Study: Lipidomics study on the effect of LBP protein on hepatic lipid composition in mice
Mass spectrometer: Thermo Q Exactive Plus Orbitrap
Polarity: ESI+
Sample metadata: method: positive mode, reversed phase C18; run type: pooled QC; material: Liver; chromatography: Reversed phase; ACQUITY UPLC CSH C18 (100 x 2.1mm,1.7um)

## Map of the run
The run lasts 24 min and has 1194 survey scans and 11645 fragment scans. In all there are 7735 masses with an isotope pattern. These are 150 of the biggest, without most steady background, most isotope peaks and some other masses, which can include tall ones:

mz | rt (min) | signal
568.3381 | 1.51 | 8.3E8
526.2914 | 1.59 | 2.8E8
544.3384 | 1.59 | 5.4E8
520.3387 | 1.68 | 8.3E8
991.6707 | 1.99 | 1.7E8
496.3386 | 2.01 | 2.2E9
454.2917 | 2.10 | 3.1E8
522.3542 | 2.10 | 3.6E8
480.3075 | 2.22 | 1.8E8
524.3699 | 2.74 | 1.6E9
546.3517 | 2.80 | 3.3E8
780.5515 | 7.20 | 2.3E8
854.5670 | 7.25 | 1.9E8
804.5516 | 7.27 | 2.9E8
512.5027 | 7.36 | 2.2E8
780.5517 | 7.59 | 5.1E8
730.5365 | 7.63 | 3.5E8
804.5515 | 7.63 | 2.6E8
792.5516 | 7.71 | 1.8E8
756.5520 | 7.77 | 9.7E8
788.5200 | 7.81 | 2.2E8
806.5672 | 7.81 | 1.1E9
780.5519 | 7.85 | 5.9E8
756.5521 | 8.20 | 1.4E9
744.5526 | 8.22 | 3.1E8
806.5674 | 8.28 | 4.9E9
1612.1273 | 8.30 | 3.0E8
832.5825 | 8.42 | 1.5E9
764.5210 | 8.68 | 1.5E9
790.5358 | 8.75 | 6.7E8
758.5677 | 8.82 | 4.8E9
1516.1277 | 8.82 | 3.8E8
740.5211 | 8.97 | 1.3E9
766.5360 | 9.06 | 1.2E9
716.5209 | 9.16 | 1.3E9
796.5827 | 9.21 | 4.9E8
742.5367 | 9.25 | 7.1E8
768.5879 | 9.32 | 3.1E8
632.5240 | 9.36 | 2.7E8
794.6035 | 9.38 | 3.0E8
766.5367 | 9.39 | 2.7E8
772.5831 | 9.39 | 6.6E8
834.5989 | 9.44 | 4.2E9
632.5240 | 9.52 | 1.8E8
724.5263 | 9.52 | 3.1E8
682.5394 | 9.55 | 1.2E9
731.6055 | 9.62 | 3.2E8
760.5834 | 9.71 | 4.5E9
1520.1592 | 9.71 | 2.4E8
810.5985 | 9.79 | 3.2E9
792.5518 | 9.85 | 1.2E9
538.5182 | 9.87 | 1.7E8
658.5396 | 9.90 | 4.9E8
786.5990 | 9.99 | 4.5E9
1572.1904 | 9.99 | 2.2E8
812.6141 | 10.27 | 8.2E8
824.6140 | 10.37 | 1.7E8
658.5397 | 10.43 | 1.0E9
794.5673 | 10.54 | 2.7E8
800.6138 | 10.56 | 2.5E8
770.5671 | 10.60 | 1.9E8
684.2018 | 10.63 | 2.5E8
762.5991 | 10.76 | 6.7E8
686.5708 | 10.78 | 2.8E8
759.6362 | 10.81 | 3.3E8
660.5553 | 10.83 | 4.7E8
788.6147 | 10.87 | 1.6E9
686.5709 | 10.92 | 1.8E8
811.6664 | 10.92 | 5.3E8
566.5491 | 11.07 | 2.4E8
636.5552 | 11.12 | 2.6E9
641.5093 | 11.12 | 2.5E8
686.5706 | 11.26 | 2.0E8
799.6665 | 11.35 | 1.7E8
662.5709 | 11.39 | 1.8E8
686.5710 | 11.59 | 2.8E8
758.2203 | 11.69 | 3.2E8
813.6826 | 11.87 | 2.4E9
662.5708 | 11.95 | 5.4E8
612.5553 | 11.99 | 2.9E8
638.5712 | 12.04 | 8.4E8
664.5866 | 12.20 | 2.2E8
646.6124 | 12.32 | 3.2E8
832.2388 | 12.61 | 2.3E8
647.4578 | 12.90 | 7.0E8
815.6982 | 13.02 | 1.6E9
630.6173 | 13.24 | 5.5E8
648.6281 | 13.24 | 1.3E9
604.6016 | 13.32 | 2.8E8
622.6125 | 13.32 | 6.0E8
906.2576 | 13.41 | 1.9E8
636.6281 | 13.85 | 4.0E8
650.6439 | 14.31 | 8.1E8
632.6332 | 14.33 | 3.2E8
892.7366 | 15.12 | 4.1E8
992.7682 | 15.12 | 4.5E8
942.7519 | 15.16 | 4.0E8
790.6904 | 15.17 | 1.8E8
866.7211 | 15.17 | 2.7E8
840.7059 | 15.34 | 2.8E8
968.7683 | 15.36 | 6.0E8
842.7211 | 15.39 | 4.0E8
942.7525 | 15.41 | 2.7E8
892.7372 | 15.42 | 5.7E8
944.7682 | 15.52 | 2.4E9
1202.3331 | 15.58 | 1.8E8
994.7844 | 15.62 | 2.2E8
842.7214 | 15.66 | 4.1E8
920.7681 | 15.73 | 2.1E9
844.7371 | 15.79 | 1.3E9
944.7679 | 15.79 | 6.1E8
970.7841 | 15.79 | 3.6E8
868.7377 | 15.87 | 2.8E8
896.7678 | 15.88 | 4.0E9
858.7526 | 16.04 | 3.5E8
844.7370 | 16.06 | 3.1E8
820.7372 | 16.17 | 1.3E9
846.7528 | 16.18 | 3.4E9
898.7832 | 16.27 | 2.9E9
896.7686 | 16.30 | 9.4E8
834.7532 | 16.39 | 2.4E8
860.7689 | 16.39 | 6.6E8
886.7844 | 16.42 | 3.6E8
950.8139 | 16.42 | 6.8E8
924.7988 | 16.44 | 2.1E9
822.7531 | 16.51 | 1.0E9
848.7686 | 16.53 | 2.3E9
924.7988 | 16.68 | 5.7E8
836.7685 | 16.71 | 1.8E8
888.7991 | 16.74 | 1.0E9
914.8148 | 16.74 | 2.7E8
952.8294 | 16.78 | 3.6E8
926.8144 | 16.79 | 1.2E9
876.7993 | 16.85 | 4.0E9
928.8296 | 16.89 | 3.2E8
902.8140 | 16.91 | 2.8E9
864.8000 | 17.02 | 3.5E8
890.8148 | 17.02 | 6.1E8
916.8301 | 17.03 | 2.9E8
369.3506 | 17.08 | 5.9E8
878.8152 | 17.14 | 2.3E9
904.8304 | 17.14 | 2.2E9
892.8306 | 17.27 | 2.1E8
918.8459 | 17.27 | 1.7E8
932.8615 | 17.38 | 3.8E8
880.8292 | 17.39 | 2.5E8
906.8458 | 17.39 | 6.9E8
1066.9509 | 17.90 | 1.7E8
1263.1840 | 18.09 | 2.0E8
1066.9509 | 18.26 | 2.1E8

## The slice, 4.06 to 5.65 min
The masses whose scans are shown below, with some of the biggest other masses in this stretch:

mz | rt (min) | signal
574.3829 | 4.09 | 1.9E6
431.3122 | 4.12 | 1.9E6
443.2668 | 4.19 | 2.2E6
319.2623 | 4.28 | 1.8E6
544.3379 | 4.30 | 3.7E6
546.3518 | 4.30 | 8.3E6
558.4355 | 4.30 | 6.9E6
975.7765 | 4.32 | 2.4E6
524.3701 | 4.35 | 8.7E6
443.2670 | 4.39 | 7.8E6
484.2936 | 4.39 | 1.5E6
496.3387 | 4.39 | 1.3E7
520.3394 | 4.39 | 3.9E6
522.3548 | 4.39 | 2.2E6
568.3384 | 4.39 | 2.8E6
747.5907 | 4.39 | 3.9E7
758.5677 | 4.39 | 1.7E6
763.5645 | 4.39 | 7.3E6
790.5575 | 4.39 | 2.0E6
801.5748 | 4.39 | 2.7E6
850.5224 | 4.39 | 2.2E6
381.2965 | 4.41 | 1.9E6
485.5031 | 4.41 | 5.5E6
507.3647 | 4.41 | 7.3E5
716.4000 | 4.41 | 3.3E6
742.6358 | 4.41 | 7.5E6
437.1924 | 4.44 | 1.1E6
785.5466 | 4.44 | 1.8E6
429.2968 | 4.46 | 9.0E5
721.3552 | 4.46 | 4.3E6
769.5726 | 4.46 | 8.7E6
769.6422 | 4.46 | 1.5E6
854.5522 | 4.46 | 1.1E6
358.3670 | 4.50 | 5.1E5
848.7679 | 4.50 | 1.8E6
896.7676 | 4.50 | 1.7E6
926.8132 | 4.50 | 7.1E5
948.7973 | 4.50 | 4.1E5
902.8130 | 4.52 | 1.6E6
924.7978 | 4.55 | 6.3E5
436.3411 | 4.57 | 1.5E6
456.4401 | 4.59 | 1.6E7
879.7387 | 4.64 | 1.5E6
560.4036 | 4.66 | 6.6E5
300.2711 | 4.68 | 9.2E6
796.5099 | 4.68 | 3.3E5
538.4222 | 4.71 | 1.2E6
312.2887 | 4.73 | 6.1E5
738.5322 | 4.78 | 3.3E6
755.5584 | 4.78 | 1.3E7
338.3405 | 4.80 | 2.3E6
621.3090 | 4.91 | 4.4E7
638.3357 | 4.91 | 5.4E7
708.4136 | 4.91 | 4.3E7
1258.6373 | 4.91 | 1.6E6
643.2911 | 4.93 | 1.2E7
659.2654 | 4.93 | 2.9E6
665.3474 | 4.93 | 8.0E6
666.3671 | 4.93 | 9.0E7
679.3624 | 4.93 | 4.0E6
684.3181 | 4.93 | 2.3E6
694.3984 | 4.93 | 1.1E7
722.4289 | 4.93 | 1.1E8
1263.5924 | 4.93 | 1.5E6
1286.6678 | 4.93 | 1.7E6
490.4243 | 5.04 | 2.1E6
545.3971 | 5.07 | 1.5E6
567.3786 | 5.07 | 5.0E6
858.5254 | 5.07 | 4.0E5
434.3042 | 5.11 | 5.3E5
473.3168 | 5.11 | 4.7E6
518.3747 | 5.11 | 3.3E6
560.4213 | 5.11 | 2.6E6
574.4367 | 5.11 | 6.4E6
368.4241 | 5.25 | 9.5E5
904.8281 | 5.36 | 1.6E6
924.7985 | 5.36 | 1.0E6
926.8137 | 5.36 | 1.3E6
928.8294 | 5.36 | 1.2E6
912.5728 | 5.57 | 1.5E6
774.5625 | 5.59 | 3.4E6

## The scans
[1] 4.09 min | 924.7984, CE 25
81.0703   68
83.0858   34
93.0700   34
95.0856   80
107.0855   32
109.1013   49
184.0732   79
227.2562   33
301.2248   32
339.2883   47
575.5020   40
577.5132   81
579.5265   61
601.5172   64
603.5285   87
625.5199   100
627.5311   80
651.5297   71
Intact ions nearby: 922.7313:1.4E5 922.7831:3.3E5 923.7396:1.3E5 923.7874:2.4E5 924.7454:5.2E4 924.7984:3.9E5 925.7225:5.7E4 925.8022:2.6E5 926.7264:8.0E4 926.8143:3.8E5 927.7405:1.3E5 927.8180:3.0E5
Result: The ion is best explained as C59H106NO6+.
Peaks:
- m/z 81.0703 C6H9+
- m/z 83.0858 C6H11+
- m/z 93.0700 C7H9+
- m/z 95.0856 C7H11+
- m/z 107.0855 C8H11+
- m/z 109.1013 C8H13+
- m/z 575.5020 C37H67O4+
- m/z 625.5199 C41H69O4+

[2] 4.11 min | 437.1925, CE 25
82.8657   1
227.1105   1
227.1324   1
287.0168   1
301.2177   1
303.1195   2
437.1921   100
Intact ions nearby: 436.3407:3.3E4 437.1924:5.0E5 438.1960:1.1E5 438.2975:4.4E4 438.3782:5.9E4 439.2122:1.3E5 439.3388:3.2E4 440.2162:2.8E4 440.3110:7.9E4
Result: Best ion formula, uncertain: C24H30NaO6+.

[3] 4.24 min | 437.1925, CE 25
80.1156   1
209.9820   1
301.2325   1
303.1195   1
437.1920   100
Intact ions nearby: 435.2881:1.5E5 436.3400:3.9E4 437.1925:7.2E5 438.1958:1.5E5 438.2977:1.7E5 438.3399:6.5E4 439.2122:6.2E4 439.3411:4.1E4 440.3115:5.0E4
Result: Best ion formula, uncertain: C24H30NaO6+.

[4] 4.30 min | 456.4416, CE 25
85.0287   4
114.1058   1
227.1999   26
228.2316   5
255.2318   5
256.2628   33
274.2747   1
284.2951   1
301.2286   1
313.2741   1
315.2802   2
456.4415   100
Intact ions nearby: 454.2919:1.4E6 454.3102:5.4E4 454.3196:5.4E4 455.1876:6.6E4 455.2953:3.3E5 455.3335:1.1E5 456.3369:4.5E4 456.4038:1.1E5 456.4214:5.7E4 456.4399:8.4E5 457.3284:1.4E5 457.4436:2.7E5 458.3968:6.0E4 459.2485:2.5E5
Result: Best ion formula, uncertain: C28H58NO3+. Confidence 0.83.
Peaks:
- m/z 85.0287 C4H5O2+
- m/z 228.2316 C14H30NO+
- m/z 255.2318 C16H31O2+
- m/z 256.2628 C16H34NO+
- m/z 274.2747 C16H36NO2+
- m/z 456.4415 C28H58NO3+ precursor

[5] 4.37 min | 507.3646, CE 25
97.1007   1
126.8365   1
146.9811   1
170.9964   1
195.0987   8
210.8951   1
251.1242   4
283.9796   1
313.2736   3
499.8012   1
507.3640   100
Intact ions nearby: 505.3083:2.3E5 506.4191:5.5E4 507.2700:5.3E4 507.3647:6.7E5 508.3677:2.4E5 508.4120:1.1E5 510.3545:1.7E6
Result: Best ion formula, uncertain: C28H52NaO6+.
Peaks:
- m/z 97.1007 C7H13+
- m/z 195.0987 C9H16NaO3+
- m/z 313.2736 C19H37O3+
- m/z 507.3640 C28H52NaO6+ precursor

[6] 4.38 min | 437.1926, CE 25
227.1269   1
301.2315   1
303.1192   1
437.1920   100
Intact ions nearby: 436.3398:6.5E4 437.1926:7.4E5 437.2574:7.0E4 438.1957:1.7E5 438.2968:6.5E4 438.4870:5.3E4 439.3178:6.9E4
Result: Best ion formula, uncertain: C24H30NaO6+. A better scan would help confirm this.

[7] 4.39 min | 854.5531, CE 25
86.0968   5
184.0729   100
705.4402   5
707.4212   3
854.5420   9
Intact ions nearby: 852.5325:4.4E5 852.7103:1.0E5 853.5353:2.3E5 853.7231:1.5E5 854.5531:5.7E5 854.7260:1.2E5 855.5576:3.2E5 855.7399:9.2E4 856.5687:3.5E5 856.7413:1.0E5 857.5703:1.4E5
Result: Best ion formula, uncertain: C46H81NO11P+. Confidence 0.72.
Peaks:
- m/z 86.0968 C5H12N+
- m/z 184.0729 C5H15NO4P+

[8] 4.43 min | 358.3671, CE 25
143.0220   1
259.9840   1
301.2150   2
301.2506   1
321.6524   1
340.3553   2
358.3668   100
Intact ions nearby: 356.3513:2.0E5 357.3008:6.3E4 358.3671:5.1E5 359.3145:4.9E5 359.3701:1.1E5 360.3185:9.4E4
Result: Ion formula C22H48NO2+; adduct and structure open. A better scan would help confirm this.

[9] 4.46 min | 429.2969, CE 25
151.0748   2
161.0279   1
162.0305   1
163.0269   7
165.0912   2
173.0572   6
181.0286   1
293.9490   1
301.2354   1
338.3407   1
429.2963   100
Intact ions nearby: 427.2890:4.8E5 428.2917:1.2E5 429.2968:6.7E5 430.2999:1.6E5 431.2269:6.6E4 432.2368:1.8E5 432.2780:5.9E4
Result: Best ion formula, uncertain: C25H42NaO4+. Another ion of the same compound would help confirm this.

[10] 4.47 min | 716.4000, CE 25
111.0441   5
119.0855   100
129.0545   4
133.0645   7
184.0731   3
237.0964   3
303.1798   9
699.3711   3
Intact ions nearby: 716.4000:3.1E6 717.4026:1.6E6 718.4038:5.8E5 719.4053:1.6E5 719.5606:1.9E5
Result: Tentative formulas, best first: C39H58NO11+, score 0.51. Top candidate: [M+NH4]+ of C39H54O11. Assuming C39H58NO11+: assigned ions: 303.1798 C15H27O6+, 133.0645 C9H9O+, 129.0545 C6H9O3+, 119.0855 C9H11+, 111.0441 C6H7O2+. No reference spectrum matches.

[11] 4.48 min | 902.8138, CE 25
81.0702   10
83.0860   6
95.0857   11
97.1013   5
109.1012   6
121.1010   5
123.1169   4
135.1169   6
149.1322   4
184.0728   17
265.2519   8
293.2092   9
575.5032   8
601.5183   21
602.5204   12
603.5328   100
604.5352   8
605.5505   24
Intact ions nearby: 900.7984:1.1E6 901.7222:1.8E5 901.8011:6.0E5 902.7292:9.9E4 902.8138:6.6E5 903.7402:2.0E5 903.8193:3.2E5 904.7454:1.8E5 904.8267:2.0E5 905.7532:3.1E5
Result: triacylglycerol; TG 54:3; C57H104O6; [M+NH4]+.
Peaks:
- m/z 81.0702 C6H9+
- m/z 83.0860 C6H11+
- m/z 95.0857 C7H11+
- m/z 97.1013 C7H13+
- m/z 109.1012 C8H13+
- m/z 121.1010 C9H13+
- m/z 135.1169 C10H15+
- m/z 265.2519 C18H33O+
- m/z 575.5032 C37H67O4+
- m/z 601.5183 C39H69O4+
- m/z 605.5505 C39H73O4+

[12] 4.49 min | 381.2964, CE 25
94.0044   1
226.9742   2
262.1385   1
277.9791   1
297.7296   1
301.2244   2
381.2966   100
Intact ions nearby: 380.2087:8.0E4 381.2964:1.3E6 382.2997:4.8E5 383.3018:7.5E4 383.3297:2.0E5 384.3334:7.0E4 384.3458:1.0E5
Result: Best ion formula, uncertain: C21H42NaO4+. A better scan would help confirm this.

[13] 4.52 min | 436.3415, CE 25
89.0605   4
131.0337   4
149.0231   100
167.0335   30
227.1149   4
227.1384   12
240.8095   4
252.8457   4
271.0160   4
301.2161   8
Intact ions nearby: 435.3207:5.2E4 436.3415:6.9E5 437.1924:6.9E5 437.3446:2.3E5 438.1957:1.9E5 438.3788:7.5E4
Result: Likely formula C26H42O4 ([M+NH4]+, ion C26H46NO4+). Confidence 0.80.
Candidates for C26H42O4 [M+NH4]+, with the chance of each:
- Dinonyl phthalate, CCCCCCCCCOC(=O)c1ccccc1C(=O)OCCCCCCCCC 0.10
- dinonan-2-yl benzene-1,3-dicarboxylate, CCCCCCCC(C)OC(=O)c1cccc(C(=O)OC(C)CCCCCCC)c1 0.03
- Di(2,6-dimethyl-4-heptyl) phthalate, CC(C)CC(CC(C)C)OC(=O)c1ccccc1C(=O)OC(CC(C)C)CC(C)C 0.03
- none of these 0.84
Peaks:
- m/z 131.0337 C5H7O4+
- m/z 149.0231 C8H5O3+
- m/z 167.0335 C8H7O4+

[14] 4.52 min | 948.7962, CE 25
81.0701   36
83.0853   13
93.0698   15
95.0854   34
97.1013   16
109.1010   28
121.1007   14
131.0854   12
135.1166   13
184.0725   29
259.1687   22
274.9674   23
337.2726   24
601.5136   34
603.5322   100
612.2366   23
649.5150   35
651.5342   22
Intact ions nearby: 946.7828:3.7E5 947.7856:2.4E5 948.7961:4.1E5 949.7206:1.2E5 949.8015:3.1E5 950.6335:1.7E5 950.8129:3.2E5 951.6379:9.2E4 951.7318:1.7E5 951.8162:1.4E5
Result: Ion formula C61H106NO6+; adduct and structure open. Confidence 1.00.
Peaks:
- m/z 81.0701 C6H9+
- m/z 83.0853 C6H11+
- m/z 93.0698 C7H9+
- m/z 95.0854 C7H11+
- m/z 97.1013 C7H13+
- m/z 109.1010 C8H13+
- m/z 121.1007 C9H13+
- m/z 131.0854 C10H11+
- m/z 135.1166 C10H15+
- m/z 259.1687 C17H23O2+
- m/z 651.5342 C43H71O4+

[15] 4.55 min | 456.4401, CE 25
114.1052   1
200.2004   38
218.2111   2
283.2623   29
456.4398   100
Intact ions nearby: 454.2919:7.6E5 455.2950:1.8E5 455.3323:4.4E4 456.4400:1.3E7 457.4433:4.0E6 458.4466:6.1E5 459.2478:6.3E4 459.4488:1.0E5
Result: Best ion formula, uncertain: C28H58NO3+. A better scan would help confirm this. Confidence 0.70.
Peaks:
- m/z 200.2004 C12H26NO+
- m/z 218.2111 C12H28NO2+
- m/z 456.4398 C28H58NO3+ precursor

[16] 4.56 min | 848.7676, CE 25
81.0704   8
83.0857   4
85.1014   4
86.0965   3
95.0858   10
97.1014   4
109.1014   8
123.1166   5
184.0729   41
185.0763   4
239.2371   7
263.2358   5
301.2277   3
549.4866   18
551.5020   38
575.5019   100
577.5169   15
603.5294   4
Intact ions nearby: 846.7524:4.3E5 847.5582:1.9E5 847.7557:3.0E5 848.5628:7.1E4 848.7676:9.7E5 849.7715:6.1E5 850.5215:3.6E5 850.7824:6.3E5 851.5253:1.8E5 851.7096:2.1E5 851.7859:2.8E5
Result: Level 3: TG 50:2 | C53H98O6 | [M+NH4]+.
Peaks:
- m/z 81.0704 C6H9+
- m/z 83.0857 C6H11+
- m/z 95.0858 C7H11+
- m/z 97.1014 C7H13+
- m/z 109.1014 C8H13+
- m/z 123.1166 C9H15+
- m/z 239.2371 C16H31O+
- m/z 549.4866 C35H65O4+
- m/z 551.5020 C35H67O4+
- m/z 575.5019 C37H67O4+

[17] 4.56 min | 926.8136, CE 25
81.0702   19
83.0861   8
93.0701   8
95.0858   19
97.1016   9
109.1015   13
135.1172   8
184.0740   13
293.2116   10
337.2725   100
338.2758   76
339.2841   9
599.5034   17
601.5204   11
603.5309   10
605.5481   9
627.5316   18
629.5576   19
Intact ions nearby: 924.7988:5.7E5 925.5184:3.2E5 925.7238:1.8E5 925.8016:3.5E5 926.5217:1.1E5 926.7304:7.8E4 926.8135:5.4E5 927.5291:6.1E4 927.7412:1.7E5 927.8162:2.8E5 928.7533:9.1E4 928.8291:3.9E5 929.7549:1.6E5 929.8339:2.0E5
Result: Best ion formula, uncertain: C59H108NO6+.

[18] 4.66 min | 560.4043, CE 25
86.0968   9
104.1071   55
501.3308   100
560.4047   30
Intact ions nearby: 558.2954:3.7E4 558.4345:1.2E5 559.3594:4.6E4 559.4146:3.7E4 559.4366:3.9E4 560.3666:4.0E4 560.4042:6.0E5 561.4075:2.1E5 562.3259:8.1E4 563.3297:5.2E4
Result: Probably LPC O-20:0, C28H60NO6P, as [M+Na]+. Confidence 0.78.
Peaks:
- m/z 86.0968 C5H12N+
- m/z 104.1071 C5H14NO+
- m/z 501.3308 C25H51NaO6P+ (loss of C3H9N)
- m/z 560.4047 C28H60NNaO6P+ precursor

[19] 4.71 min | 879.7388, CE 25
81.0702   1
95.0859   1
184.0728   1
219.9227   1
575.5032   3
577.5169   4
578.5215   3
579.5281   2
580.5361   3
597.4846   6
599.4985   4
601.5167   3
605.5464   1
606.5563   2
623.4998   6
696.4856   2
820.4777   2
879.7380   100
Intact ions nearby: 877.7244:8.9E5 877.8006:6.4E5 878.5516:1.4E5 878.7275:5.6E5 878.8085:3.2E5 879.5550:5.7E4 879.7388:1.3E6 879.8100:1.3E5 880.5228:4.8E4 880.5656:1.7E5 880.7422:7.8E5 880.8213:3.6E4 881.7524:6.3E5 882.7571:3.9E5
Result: Likely formula C55H100O6 ([M+Na]+, ion C55H100NaO6+). Confidence 0.96. Likely class: Glycerolipids.
Peaks:
- m/z 81.0702 C6H9+
- m/z 95.0859 C7H11+
- m/z 577.5169 C35H70NaO4+
- m/z 597.4846 C37H66NaO4+
- m/z 601.5167 C37H70NaO4+
- m/z 605.5464 C37H74NaO4+
- m/z 623.4998 C39H68NaO4+
- m/z 879.7380 C55H100NaO6+ precursor

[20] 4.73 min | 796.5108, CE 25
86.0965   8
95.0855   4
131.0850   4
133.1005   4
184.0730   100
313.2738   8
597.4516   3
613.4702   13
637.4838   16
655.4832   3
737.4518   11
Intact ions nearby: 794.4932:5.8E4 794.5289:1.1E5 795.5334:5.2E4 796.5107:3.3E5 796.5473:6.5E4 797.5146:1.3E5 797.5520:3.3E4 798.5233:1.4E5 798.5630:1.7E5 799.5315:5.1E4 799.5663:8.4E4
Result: Tentatively the lipid PE 38:6;O2 (C43H74NO10P, [M+H]+). Confidence 0.60.
Peaks:
- m/z 86.0965 C5H12N+
- m/z 184.0730 C5H15NO4P+
- m/z 313.2738 C19H37O3+

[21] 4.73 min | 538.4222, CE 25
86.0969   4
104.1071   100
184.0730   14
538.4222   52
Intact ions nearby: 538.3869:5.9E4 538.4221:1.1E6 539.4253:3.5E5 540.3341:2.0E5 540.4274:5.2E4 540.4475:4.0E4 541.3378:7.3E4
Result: Elutes with scan 18, and together they fit one molecule, C28H60NO6P, as [M+Na]+ there and [M+H]+ here. That would make the ion C28H61NO6P+.
Peaks:
- m/z 86.0969 C5H12N+
- m/z 104.1071 C5H14NO+
- m/z 184.0730 C5H15NO4P+
- m/z 538.4222 C28H61NO6P+ precursor

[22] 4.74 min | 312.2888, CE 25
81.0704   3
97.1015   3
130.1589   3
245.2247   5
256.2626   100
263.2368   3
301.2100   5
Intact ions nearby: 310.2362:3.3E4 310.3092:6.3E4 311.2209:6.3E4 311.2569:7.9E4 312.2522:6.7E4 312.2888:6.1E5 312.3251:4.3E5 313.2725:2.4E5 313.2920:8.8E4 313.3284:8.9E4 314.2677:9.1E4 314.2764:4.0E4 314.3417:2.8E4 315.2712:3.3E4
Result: Ion formula C19H38NO2+; adduct and structure open. A better scan would help confirm this.

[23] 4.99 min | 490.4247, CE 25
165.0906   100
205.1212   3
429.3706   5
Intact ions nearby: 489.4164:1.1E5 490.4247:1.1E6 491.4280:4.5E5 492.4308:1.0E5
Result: Ion formula C31H56NO3+; adduct and structure open. Confidence 0.96.
Peaks:
- m/z 165.0906 C10H13O2+

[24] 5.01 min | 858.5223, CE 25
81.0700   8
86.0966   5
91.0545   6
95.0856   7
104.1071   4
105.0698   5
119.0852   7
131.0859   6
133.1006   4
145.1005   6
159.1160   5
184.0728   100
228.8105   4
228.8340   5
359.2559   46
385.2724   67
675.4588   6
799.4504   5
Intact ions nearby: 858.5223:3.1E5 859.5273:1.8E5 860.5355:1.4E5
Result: Likely formula C48H76NO10P ([M+H]+, ion C48H77NO10P+). Confidence 0.96.
Peaks:
- m/z 81.0700 C6H9+
- m/z 86.0966 C5H12N+
- m/z 91.0545 C7H7+
- m/z 95.0856 C7H11+
- m/z 104.1071 C5H14NO+
- m/z 105.0698 C8H9+
- m/z 119.0852 C9H11+
- m/z 131.0859 C10H11+
- m/z 133.1006 C10H13+
- m/z 145.1005 C11H13+
- m/z 184.0728 C5H15NO4P+
- m/z 385.2724 C18H42O6P+
- m/z 675.4588 C36H68O9P+

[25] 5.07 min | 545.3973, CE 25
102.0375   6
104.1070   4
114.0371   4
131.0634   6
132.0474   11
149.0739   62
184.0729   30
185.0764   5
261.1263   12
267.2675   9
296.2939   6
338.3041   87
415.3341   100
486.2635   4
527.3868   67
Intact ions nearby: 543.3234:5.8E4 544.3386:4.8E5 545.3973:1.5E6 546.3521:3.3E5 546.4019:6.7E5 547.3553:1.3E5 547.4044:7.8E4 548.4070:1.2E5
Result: Likely formula C29H56N2O5S ([M+H]+, ion C29H57N2O5S+). Confidence 0.91.
Candidates for C29H56N2O5S [M+H]+, with the chance of each:
- CCCCCCCCCCCCCCCCCC(=O)SCCNC(=O)CCNC(=O)C(O)C(C)(C)CO (in silico) 0.21
- none of these 0.79
Peaks:
- m/z 102.0375 C4H8NS+
- m/z 104.1070 C5H14NO+
- m/z 114.0371 C5H8NS+
- m/z 131.0634 C5H11N2S+
- m/z 132.0474 C5H10NOS+
- m/z 149.0739 C5H13N2OS+
- m/z 261.1263 C11H21N2O3S+
- m/z 267.2675 C18H35O+
- m/z 527.3868 C29H55N2O4S+ (loss of H2O)

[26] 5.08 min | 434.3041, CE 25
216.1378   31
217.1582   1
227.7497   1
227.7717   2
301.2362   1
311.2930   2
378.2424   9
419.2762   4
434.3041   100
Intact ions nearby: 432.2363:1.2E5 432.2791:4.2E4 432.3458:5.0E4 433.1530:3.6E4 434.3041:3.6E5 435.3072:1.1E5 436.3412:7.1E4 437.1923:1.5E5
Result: Precursor loses C4H8 to 378.2424. Tentative formulas, best first: C29H40NO2+, score 0.70. Assuming C29H40NO2+: assigned product ions: 378.2424 C25H32NO2+, 216.1378 C14H18NO+. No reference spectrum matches.

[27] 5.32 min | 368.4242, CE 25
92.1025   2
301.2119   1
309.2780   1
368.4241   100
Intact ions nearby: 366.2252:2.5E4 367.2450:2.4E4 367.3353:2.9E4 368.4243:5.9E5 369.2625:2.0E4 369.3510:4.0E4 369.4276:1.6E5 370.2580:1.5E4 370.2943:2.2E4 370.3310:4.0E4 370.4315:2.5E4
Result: Best ion formula, uncertain: C25H54N+.

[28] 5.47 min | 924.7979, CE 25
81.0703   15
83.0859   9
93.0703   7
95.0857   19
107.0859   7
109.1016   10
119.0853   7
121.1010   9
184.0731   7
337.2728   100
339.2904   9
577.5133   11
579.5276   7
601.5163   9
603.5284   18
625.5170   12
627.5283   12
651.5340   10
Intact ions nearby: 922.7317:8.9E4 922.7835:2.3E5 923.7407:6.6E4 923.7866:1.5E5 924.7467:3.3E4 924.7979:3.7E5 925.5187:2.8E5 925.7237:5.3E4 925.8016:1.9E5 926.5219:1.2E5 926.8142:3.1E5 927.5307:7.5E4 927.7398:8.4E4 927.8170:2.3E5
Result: Best ion formula, uncertain: C59H106NO6+.
Peaks:
- m/z 81.0703 C6H9+
- m/z 83.0859 C6H11+
- m/z 93.0703 C7H9+
- m/z 95.0857 C7H11+
- m/z 107.0859 C8H11+
- m/z 109.1016 C8H13+
- m/z 119.0853 C9H11+
- m/z 121.1010 C9H13+
- m/z 337.2728 C21H37O3+
- m/z 339.2904 C21H39O3+
- m/z 651.5340 C43H71O4+

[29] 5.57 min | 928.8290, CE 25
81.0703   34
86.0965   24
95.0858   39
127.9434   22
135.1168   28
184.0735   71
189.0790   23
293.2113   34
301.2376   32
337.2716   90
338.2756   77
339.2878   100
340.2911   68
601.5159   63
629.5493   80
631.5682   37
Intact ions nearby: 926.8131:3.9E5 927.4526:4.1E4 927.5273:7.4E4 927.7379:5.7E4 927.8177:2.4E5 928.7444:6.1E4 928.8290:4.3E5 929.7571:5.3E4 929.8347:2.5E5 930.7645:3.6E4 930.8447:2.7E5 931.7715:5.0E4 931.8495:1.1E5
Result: Level 4: C59H110NO6+.
Peaks:
- m/z 81.0703 C6H9+
- m/z 86.0965 C5H12N+
- m/z 95.0858 C7H11+
- m/z 135.1168 C10H15+
- m/z 189.0790 C11H11NO2+•
- m/z 293.2113 C18H29O3+
- m/z 301.2376 C17H33O4+
- m/z 629.5493 C41H73O4+
- m/z 631.5682 C41H75O4+

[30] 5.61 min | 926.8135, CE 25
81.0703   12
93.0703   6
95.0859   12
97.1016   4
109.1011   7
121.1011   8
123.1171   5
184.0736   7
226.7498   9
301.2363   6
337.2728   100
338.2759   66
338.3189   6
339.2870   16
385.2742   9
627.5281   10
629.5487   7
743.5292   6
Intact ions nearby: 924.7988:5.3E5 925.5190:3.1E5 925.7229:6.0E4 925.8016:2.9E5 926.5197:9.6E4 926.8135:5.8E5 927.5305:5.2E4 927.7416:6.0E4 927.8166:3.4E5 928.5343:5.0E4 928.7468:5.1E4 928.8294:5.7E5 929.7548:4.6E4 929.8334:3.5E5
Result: Likely formula C59H104O6 ([M+NH4]+, ion C59H108NO6+). Confidence 0.74.
Peaks:
- m/z 81.0703 C6H9+
- m/z 93.0703 C7H9+
- m/z 95.0859 C7H11+
- m/z 97.1016 C7H13+
- m/z 109.1011 C8H13+
- m/z 121.1011 C9H13+
- m/z 123.1171 C9H15+
- m/z 337.2728 C21H37O3+
- m/z 385.2742 C25H37O3+
- m/z 629.5487 C41H73O4+

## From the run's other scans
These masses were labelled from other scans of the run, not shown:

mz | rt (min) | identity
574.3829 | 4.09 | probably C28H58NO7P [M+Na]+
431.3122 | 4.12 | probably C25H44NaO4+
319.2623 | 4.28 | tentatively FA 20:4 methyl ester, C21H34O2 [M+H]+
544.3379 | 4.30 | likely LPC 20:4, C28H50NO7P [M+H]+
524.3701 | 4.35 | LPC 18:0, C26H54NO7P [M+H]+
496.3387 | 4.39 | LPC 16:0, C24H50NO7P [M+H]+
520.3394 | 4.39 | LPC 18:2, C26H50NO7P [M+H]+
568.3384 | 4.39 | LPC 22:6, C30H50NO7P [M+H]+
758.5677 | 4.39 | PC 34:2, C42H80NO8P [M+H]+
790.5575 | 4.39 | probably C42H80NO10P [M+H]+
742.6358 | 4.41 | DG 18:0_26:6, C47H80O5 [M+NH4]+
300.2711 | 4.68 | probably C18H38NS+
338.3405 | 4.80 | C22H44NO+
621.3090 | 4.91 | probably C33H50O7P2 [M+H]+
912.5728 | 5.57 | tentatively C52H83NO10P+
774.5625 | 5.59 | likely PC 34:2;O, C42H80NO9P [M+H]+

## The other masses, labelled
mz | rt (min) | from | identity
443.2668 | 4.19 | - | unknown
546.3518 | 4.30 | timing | probably [M+Na]+ of the molecule that gives 524.3701 (LPC 18:0)
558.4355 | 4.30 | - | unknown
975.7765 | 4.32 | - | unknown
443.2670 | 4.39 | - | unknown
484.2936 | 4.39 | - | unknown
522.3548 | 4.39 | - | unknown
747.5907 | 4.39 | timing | probably [M+Na]+ of the molecule that gives 742.6358 (DG 18:0_26:6)
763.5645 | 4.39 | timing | probably [M+K]+ of the molecule that gives 742.6358 (DG 18:0_26:6)
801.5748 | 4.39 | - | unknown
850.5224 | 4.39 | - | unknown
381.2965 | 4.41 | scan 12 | tentatively C21H42NaO4+
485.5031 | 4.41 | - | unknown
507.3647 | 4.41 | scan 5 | tentatively C28H52NaO6+
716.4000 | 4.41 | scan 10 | unknown
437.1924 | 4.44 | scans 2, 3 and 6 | tentatively C24H30NaO6+
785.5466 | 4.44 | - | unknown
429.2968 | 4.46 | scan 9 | tentatively C25H42NaO4+
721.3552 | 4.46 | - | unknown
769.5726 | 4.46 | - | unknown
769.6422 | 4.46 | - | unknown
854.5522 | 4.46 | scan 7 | tentatively C46H81NO11P+
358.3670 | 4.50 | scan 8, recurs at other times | probably C22H48NO2+ (perhaps background, or a peak's tail)
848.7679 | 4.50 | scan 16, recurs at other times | TG 50:2, C53H98O6 [M+NH4]+ (perhaps background, or a peak's tail)
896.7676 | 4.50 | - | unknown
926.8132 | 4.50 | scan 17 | tentatively C59H108NO6+
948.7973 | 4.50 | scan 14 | C61H106NO6+
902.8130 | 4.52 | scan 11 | TG 54:3, C57H104O6 [M+NH4]+
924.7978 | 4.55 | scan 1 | C59H106NO6+
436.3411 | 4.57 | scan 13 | probably C26H42O4 [M+NH4]+
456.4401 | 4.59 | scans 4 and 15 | tentatively C28H58NO3+
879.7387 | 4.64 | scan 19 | probably C55H100O6 [M+Na]+
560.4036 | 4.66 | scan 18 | likely LPC O-20:0, C28H60NO6P [M+Na]+
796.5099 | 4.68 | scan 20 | tentatively PE 38:6;O2, C43H74NO10P [M+H]+
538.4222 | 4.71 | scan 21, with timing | probably [M+H]+ of the molecule that gives 560.4036 (likely LPC O-20:0)
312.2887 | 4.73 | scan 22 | probably C19H38NO2+
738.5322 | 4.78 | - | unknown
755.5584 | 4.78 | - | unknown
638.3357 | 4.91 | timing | probably [M+NH4]+ of the molecule that gives 621.3090 (C33H50O7P2)
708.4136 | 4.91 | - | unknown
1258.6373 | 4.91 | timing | probably [2M+NH4]+ of the molecule that gives 621.3090 (C33H50O7P2)
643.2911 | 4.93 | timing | probably [M+Na]+ of the molecule that gives 621.3090 (C33H50O7P2)
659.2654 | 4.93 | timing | probably [M+K]+ of the molecule that gives 621.3090 (C33H50O7P2)
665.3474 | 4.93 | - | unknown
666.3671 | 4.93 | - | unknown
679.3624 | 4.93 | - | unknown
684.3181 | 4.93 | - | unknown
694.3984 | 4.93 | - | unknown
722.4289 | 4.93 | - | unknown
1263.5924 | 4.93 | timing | probably [2M+Na]+ of the molecule that gives 621.3090 (C33H50O7P2)
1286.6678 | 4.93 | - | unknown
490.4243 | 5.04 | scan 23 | C31H56NO3+
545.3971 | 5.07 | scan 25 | probably C29H56N2O5S [M+H]+
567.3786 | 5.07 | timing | probably [M+Na]+ of the molecule that gives 545.3971 (C29H56N2O5S)
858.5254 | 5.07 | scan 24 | probably C48H76NO10P [M+H]+
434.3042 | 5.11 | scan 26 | unknown
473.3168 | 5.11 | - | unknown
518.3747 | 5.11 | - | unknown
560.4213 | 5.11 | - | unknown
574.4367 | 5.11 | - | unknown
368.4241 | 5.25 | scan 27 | tentatively C25H54N+
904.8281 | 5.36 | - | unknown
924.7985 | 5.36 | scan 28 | tentatively C59H106NO6+
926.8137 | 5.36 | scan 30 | probably C59H104O6 [M+NH4]+
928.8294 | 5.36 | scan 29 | C59H110NO6+

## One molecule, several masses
- At 4.35 min, 2 masses probably come from one molecule, LPC 18:0 (C26H54NO7P): 524.3701 [M+H]+ and 546.3518 [M+Na]+.
- At 4.41 min, 3 masses probably come from one molecule, DG 18:0_26:6 (C47H80O5): 742.6358 [M+NH4]+, 747.5907 [M+Na]+ and 763.5645 [M+K]+.
- At 4.66 min, 2 masses probably come from one molecule, likely LPC O-20:0 (C28H60NO6P): 560.4036 [M+Na]+ and 538.4222 [M+H]+.
- At 4.91 min, 6 masses probably come from one molecule, C33H50O7P2: 621.3090 [M+H]+, 643.2911 [M+Na]+, 638.3357 [M+NH4]+, 659.2654 [M+K]+, 1263.5924 [2M+Na]+ and 1258.6373 [2M+NH4]+.
- At 5.07 min, 2 masses probably come from one molecule, C29H56N2O5S: 545.3971 [M+H]+ and 567.3786 [M+Na]+.